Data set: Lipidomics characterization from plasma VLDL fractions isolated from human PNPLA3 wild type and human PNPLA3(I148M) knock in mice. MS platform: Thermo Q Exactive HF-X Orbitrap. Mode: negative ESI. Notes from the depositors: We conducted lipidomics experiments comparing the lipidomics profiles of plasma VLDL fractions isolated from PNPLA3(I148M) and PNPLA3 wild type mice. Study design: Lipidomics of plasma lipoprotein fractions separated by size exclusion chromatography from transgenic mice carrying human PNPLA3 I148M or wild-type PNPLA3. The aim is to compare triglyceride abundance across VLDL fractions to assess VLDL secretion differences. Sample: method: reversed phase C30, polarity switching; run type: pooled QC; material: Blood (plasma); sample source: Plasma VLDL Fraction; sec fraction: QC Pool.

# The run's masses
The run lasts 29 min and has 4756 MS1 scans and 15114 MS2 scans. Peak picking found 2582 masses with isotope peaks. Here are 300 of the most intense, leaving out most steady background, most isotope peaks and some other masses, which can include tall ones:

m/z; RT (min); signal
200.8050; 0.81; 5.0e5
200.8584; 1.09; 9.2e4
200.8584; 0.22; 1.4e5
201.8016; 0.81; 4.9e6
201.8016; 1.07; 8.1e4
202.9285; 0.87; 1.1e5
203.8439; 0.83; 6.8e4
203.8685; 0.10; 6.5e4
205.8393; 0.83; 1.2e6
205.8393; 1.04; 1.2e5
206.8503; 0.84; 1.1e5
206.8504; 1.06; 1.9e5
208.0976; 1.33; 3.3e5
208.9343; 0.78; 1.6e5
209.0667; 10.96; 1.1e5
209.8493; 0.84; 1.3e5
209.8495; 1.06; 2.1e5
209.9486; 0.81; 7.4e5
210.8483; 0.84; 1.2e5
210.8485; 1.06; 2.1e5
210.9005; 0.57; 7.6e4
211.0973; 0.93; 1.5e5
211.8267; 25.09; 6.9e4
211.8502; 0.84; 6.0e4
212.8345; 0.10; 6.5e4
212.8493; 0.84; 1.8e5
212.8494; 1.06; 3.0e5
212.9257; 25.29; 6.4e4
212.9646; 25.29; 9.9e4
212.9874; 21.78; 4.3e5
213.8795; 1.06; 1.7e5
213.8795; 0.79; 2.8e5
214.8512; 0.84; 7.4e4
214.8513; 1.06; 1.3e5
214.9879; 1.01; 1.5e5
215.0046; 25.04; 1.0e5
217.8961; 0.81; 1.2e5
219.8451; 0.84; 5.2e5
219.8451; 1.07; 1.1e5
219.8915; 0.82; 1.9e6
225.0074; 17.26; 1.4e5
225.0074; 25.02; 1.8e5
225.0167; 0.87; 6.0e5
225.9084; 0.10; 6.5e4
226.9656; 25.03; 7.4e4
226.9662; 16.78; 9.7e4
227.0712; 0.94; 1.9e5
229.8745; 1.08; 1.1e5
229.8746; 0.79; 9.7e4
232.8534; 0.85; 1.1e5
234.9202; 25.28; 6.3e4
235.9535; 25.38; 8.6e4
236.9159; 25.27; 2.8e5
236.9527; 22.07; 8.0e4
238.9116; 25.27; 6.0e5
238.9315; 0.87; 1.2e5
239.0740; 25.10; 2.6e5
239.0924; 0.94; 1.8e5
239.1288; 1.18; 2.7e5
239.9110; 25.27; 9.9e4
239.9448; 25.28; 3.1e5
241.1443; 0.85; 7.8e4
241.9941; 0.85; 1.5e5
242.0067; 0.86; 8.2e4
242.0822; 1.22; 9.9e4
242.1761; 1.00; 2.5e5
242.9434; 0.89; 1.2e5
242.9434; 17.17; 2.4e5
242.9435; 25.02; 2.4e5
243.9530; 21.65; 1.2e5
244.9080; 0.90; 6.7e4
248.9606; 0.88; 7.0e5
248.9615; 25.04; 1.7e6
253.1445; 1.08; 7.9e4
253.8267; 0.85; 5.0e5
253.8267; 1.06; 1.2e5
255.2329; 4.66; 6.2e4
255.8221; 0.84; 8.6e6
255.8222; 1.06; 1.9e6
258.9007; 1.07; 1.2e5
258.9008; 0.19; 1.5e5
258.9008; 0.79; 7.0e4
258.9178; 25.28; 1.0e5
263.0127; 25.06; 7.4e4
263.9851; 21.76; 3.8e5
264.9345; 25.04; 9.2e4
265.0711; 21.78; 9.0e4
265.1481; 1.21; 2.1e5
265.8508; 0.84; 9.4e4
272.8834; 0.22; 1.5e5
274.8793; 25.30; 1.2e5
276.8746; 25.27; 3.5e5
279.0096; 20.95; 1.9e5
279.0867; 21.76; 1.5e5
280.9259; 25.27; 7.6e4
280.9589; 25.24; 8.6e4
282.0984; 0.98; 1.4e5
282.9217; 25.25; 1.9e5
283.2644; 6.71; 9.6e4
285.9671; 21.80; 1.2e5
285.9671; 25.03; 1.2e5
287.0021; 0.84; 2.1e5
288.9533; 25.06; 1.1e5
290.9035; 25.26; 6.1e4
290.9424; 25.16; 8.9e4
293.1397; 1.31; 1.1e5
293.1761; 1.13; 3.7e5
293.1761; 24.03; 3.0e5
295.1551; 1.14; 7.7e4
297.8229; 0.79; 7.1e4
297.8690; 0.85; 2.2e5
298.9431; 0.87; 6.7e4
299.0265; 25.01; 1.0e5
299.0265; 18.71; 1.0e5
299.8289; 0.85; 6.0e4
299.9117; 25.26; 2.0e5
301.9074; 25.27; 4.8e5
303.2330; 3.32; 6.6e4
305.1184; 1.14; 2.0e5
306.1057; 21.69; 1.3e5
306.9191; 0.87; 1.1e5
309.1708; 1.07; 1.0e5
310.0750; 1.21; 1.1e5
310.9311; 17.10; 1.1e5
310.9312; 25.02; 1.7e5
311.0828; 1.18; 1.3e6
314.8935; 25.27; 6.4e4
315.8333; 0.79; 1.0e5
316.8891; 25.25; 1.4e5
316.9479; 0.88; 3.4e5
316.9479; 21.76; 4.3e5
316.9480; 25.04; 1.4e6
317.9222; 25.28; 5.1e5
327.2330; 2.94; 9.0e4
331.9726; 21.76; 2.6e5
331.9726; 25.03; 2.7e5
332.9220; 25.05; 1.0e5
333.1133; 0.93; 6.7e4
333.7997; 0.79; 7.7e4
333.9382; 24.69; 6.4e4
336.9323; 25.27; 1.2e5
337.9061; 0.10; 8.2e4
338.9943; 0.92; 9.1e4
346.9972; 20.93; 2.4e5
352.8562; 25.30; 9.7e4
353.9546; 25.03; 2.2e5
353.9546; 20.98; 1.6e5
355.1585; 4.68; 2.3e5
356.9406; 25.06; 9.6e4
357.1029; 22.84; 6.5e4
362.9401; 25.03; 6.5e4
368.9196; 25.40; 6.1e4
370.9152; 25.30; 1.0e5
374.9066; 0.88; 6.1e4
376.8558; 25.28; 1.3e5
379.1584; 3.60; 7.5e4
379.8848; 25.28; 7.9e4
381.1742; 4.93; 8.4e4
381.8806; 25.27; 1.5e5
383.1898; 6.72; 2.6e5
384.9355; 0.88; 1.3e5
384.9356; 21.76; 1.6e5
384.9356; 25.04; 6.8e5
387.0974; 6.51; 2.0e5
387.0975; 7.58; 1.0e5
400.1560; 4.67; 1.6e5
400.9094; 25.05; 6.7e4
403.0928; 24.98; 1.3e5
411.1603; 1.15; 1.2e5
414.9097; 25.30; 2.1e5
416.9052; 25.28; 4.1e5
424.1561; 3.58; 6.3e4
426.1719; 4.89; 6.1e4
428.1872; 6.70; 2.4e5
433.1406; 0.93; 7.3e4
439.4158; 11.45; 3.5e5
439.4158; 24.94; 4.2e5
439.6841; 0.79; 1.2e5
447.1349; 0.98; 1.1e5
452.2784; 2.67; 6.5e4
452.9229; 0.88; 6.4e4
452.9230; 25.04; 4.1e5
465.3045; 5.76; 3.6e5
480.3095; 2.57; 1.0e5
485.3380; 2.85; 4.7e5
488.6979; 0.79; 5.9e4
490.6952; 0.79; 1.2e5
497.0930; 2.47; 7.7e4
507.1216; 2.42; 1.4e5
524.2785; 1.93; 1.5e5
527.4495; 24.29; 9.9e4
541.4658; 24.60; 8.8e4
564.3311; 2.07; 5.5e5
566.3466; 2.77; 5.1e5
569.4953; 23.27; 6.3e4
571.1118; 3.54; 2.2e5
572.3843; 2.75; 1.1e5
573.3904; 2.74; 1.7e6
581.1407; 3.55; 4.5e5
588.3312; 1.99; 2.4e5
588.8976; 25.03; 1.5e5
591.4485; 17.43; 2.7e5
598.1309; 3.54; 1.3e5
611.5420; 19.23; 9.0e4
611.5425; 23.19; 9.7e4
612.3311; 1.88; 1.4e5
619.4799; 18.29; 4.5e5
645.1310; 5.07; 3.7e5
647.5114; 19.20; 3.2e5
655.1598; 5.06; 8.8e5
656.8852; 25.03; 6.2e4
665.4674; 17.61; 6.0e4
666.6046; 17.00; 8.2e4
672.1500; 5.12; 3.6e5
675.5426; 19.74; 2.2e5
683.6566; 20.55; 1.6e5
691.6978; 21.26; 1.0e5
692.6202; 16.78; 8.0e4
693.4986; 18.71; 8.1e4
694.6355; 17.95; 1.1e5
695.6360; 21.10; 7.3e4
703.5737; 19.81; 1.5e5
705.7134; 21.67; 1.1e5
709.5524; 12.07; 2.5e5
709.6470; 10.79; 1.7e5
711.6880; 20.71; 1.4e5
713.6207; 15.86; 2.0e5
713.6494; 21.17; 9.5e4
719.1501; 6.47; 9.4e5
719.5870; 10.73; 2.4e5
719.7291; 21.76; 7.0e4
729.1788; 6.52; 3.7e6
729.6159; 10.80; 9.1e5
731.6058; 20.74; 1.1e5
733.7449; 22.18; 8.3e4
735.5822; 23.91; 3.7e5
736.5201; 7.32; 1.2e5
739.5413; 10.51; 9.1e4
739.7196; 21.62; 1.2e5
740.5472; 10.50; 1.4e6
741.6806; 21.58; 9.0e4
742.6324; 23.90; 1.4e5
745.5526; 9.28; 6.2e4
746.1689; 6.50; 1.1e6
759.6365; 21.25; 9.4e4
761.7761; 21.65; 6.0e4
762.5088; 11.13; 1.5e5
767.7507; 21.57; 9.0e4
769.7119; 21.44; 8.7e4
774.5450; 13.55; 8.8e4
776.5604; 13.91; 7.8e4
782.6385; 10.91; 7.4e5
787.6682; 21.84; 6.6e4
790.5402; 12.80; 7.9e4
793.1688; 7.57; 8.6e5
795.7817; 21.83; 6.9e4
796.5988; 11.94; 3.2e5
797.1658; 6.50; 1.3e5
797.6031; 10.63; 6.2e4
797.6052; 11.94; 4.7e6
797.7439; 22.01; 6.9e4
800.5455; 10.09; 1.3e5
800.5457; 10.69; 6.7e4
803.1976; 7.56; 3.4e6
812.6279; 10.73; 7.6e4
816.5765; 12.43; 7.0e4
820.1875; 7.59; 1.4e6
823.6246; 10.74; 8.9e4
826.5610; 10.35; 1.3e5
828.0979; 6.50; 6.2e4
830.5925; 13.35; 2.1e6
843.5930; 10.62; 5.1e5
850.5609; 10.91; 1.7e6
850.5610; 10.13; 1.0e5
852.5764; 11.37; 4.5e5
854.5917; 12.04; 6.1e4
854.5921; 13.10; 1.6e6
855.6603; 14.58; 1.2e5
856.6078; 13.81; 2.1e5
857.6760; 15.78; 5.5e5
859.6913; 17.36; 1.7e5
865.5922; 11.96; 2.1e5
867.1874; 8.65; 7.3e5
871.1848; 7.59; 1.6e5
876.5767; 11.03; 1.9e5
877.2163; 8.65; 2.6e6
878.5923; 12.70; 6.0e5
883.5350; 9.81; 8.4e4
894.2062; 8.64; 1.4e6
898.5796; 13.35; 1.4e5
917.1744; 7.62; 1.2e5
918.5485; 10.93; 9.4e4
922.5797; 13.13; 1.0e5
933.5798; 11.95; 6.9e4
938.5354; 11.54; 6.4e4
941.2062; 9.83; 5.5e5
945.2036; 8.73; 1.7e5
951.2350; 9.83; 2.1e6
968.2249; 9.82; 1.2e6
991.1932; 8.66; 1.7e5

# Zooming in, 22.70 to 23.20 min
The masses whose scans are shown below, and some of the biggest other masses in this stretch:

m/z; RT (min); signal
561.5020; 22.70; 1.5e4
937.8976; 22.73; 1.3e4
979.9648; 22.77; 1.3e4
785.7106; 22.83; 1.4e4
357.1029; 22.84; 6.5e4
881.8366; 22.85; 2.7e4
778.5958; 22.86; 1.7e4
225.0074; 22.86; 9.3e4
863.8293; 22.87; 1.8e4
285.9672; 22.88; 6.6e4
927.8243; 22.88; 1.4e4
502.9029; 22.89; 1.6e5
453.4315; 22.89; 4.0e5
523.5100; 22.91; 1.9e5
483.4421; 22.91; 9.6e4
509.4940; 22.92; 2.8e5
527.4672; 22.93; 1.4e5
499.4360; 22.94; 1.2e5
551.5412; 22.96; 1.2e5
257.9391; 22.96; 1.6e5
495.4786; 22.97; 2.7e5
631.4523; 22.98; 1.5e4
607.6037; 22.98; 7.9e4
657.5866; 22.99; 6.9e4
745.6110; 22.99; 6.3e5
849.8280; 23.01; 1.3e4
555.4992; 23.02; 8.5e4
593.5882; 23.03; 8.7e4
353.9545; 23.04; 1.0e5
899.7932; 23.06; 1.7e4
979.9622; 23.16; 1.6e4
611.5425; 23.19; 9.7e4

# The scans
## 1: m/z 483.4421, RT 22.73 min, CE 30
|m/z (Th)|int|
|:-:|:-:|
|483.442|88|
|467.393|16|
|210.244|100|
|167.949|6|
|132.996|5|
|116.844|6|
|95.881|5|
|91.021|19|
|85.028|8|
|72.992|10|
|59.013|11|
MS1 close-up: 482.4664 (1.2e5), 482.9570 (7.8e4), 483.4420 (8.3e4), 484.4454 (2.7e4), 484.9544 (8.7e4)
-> Best ion formula, uncertain: C30H59O4-. A better scan would help confirm this. Some main peaks are unassigned, so the spectrum may be mixed. The spectrum may be mixed.

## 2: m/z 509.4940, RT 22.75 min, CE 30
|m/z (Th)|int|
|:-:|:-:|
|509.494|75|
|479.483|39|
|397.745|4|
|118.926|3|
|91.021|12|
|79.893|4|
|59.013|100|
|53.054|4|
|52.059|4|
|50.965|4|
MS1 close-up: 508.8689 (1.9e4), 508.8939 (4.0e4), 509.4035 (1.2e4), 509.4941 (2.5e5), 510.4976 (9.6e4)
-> Best ion formula, uncertain: C33H65O3-.

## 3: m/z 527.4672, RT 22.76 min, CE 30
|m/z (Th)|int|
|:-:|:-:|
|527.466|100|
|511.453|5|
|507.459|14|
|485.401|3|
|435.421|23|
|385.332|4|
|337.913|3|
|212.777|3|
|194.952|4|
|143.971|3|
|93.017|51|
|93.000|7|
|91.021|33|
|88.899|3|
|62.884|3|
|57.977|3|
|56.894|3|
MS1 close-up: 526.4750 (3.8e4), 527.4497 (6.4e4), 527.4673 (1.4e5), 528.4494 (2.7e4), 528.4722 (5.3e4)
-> Best ion formula, uncertain: C32H63O5-. Another ion of the same compound would help confirm this.

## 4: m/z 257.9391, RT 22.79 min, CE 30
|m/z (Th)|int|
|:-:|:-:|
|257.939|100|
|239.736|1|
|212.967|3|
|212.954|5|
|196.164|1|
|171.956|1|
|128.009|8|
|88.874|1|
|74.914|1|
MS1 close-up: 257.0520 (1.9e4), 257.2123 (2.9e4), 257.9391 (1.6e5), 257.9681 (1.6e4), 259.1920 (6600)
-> Likely inorganic or metal-containing ion.

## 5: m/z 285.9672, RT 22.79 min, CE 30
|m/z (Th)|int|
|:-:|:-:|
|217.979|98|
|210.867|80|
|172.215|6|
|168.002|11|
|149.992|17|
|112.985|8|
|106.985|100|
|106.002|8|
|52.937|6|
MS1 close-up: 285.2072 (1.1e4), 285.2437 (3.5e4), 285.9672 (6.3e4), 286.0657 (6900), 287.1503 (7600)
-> Likely inorganic or metal-containing ion.

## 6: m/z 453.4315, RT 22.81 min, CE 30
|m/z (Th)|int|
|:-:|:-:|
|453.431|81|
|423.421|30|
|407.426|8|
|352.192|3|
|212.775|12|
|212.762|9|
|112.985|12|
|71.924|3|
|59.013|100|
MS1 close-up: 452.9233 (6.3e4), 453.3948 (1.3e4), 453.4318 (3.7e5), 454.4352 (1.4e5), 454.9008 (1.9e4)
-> Ion formula C29H57O3-; adduct and structure open.

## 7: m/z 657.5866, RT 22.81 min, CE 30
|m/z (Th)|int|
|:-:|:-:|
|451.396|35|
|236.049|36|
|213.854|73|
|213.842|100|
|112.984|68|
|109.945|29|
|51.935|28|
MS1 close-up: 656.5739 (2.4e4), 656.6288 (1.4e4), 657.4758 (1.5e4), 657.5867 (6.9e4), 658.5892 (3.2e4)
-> Likely inorganic or metal-containing ion.

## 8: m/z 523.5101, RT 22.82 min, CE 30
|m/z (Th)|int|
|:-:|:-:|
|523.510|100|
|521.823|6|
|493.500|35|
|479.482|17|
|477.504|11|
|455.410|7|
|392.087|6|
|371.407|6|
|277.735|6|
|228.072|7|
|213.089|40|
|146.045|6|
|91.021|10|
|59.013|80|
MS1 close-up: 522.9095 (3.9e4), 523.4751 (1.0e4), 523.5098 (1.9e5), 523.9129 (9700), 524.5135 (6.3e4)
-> Best ion formula, uncertain: C34H67O3-.

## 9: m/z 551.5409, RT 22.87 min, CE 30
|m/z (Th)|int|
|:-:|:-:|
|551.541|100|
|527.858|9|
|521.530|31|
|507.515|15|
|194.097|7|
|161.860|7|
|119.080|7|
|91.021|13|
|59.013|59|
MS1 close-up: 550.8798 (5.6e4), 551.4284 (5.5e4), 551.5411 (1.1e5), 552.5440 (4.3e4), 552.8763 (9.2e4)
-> Fragment formulas: 521.530 C35H69O2-, 507.515 C34H67O2-. Ion formula C36H71O3-; adduct and structure open.

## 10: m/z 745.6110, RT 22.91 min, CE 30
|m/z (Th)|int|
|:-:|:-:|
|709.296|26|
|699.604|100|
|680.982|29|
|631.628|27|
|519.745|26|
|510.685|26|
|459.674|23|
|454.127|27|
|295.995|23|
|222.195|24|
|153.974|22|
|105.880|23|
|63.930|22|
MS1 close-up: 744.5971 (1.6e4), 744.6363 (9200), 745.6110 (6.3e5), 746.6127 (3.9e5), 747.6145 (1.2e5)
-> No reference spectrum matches. Candidate ion formulas, none certain: C45H81N2O6- 0.23. Neutral losses: CH2O2 to 699.604.

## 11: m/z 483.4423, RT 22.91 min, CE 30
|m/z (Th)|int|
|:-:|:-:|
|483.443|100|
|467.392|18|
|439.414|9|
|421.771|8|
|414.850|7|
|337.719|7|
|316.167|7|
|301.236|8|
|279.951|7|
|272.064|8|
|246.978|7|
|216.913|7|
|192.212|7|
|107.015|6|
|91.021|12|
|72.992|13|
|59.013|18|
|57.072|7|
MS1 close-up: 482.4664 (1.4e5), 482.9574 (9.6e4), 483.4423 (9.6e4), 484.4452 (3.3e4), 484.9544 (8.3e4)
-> Assigned product ions: 439.414 C28H55O3-, 72.992 C2HO3-, 59.013 C2H3O2-. Best ion formula, uncertain: C30H59O4-. The spectrum may be mixed.

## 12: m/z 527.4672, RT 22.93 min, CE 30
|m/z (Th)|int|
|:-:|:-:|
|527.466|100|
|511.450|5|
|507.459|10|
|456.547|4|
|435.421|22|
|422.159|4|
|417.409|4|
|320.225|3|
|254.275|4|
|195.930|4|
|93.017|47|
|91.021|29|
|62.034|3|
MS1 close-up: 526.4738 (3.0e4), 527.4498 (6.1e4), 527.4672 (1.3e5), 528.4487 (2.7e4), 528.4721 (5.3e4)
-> Best ion formula, uncertain: C32H63O5-. Another ion of the same compound would help confirm this.

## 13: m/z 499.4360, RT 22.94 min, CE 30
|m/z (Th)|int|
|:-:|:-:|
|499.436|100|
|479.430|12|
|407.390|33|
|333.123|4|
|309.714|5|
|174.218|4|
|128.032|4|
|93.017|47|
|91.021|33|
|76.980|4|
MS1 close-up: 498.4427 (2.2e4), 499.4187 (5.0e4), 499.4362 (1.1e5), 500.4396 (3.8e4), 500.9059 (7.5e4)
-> Best ion formula, uncertain: C30H59O5-. Another ion of the same compound would help confirm this.

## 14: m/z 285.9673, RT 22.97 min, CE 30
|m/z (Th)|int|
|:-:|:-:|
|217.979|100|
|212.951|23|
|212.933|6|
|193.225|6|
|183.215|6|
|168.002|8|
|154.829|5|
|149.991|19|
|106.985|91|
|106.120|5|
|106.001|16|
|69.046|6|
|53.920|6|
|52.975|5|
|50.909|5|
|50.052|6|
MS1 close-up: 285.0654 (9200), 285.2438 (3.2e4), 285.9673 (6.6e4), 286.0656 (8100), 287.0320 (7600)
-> Likely inorganic or metal-containing ion.

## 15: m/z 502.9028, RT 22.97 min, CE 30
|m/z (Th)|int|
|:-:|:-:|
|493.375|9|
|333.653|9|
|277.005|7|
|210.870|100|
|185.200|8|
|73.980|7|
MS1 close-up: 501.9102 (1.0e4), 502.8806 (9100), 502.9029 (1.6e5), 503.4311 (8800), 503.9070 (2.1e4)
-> Likely inorganic or metal-containing ion.

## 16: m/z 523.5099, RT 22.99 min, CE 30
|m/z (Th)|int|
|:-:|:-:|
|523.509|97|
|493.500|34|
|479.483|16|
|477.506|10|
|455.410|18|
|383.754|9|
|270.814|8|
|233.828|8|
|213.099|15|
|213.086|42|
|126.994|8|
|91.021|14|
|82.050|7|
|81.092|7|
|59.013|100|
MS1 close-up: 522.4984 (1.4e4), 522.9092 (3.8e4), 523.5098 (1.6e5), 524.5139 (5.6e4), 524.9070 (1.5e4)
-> Best ion formula, uncertain: C34H67O3-.

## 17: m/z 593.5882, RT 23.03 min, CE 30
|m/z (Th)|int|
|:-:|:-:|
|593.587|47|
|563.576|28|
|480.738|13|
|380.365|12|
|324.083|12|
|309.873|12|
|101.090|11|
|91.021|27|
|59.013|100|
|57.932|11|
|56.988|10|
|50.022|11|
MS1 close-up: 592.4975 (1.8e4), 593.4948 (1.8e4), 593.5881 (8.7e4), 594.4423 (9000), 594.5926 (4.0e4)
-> Best ion formula, uncertain: C39H77O3-.

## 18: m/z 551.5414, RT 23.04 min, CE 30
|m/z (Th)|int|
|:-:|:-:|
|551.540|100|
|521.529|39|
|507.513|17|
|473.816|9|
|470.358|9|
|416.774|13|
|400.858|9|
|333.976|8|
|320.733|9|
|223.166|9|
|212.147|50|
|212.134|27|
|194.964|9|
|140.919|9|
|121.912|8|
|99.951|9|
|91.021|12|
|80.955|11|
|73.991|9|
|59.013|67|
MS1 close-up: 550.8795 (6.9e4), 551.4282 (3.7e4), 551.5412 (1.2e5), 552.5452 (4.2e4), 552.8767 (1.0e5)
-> Ion formula C36H71O3-; adduct and structure open. A better scan would help confirm this.

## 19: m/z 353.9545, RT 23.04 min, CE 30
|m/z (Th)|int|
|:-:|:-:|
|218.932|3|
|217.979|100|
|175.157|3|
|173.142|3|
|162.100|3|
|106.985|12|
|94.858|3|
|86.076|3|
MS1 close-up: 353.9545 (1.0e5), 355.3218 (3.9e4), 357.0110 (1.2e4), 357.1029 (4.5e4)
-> Likely inorganic or metal-containing ion.

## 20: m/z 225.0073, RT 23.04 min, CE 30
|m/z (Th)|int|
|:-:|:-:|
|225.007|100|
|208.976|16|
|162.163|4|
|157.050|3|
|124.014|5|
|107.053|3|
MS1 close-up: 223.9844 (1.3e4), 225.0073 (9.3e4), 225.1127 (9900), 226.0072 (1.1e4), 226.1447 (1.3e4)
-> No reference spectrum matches. Candidate ion formulas, none certain: C9H6ClN2O3- 0.12.

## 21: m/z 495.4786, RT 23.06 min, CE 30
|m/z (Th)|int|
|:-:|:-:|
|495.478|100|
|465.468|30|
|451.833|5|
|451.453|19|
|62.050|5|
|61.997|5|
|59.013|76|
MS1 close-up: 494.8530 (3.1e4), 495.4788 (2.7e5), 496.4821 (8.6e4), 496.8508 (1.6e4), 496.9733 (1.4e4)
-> Ion formula C32H63O3-; adduct and structure open.

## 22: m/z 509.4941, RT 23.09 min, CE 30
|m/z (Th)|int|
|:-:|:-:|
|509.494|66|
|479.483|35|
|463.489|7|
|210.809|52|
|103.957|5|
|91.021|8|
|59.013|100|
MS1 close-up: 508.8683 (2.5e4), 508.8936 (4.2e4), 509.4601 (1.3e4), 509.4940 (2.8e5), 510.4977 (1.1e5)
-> Best ion formula, uncertain: C33H65O3-.

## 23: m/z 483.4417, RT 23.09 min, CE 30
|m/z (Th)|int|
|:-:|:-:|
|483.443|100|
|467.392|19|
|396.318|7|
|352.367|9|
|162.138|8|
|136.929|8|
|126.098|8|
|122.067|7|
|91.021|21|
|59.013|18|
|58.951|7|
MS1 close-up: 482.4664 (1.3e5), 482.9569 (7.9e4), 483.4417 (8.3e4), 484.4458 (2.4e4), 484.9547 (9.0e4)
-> Best ion formula, uncertain: C30H59O4-. A better scan would help confirm this. The spectrum may be mixed.

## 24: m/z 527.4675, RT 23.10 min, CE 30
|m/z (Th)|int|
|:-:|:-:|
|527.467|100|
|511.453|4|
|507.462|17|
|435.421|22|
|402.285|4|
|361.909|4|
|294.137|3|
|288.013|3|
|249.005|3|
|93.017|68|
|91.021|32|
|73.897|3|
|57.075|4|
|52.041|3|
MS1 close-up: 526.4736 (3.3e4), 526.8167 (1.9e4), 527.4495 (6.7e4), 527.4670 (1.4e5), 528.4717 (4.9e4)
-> Best ion formula, uncertain: C32H63O5-. Another ion of the same compound would help confirm this.

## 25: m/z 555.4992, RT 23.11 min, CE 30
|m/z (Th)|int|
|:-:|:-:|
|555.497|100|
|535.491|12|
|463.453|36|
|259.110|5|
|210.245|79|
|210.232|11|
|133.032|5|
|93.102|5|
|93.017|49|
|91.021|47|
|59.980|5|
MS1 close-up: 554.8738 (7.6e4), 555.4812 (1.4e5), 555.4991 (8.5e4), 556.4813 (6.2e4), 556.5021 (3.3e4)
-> Best ion formula, uncertain: C34H67O5-. Another ion of the same compound would help confirm this. Some main peaks are unassigned, so the spectrum may be mixed. The spectrum may be mixed.

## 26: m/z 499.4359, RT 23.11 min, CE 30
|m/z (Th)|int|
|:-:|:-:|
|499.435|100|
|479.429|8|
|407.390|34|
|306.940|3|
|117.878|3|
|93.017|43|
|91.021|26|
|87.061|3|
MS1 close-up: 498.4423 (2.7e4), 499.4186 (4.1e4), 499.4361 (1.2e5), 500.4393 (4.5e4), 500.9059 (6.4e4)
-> Best ion formula, uncertain: C30H59O5-. Another ion of the same compound would help confirm this.

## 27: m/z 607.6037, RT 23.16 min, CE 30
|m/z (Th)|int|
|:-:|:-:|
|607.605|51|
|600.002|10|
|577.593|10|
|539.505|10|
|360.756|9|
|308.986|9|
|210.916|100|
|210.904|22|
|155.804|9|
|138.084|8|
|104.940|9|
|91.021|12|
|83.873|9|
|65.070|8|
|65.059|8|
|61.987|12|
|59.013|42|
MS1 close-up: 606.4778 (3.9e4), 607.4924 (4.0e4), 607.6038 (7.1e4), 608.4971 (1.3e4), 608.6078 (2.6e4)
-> Likely inorganic or metal-containing ion.

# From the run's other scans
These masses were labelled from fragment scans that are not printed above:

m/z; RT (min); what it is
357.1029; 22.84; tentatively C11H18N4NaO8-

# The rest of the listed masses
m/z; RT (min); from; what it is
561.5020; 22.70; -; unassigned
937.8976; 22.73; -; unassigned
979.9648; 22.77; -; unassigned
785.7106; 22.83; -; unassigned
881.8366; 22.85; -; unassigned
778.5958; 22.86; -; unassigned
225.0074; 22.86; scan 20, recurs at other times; unassigned (perhaps background, or a peak's tail)
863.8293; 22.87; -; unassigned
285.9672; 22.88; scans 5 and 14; probably an inorganic or metal-containing ion
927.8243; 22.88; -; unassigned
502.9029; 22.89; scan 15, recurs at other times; probably an inorganic or metal-containing ion (perhaps background, or a peak's tail)
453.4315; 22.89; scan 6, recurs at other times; probably C29H57O3- (perhaps background, or a peak's tail)
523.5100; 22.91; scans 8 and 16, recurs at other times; tentatively C34H67O3- (perhaps background, or a peak's tail)
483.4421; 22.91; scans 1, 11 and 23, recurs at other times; tentatively C30H59O4- (the spectrum may be mixed) (perhaps background, or a peak's tail)
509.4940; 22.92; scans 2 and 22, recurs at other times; tentatively C33H65O3- (perhaps background, or a peak's tail)
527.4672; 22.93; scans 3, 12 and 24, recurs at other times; tentatively C32H63O5- (perhaps background, or a peak's tail)
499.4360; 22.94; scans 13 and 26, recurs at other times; tentatively C30H59O5- (perhaps background, or a peak's tail)
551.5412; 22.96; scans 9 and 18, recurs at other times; probably C36H71O3- (perhaps background, or a peak's tail)
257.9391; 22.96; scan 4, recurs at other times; probably an inorganic or metal-containing ion (perhaps background, or a peak's tail)
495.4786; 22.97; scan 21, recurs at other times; probably C32H63O3- (perhaps background, or a peak's tail)
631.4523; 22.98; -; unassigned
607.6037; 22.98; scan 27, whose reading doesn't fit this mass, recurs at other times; unassigned (perhaps background, or a peak's tail)
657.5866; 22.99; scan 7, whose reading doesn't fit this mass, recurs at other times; unassigned (perhaps background, or a peak's tail)
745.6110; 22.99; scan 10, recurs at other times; unassigned (perhaps background, or a peak's tail)
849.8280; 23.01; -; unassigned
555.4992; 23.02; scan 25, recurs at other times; tentatively C34H67O5- (the spectrum may be mixed) (perhaps background, or a peak's tail)
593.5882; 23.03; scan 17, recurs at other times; tentatively C39H77O3- (perhaps background, or a peak's tail)
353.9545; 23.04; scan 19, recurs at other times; probably an inorganic or metal-containing ion (perhaps background, or a peak's tail)
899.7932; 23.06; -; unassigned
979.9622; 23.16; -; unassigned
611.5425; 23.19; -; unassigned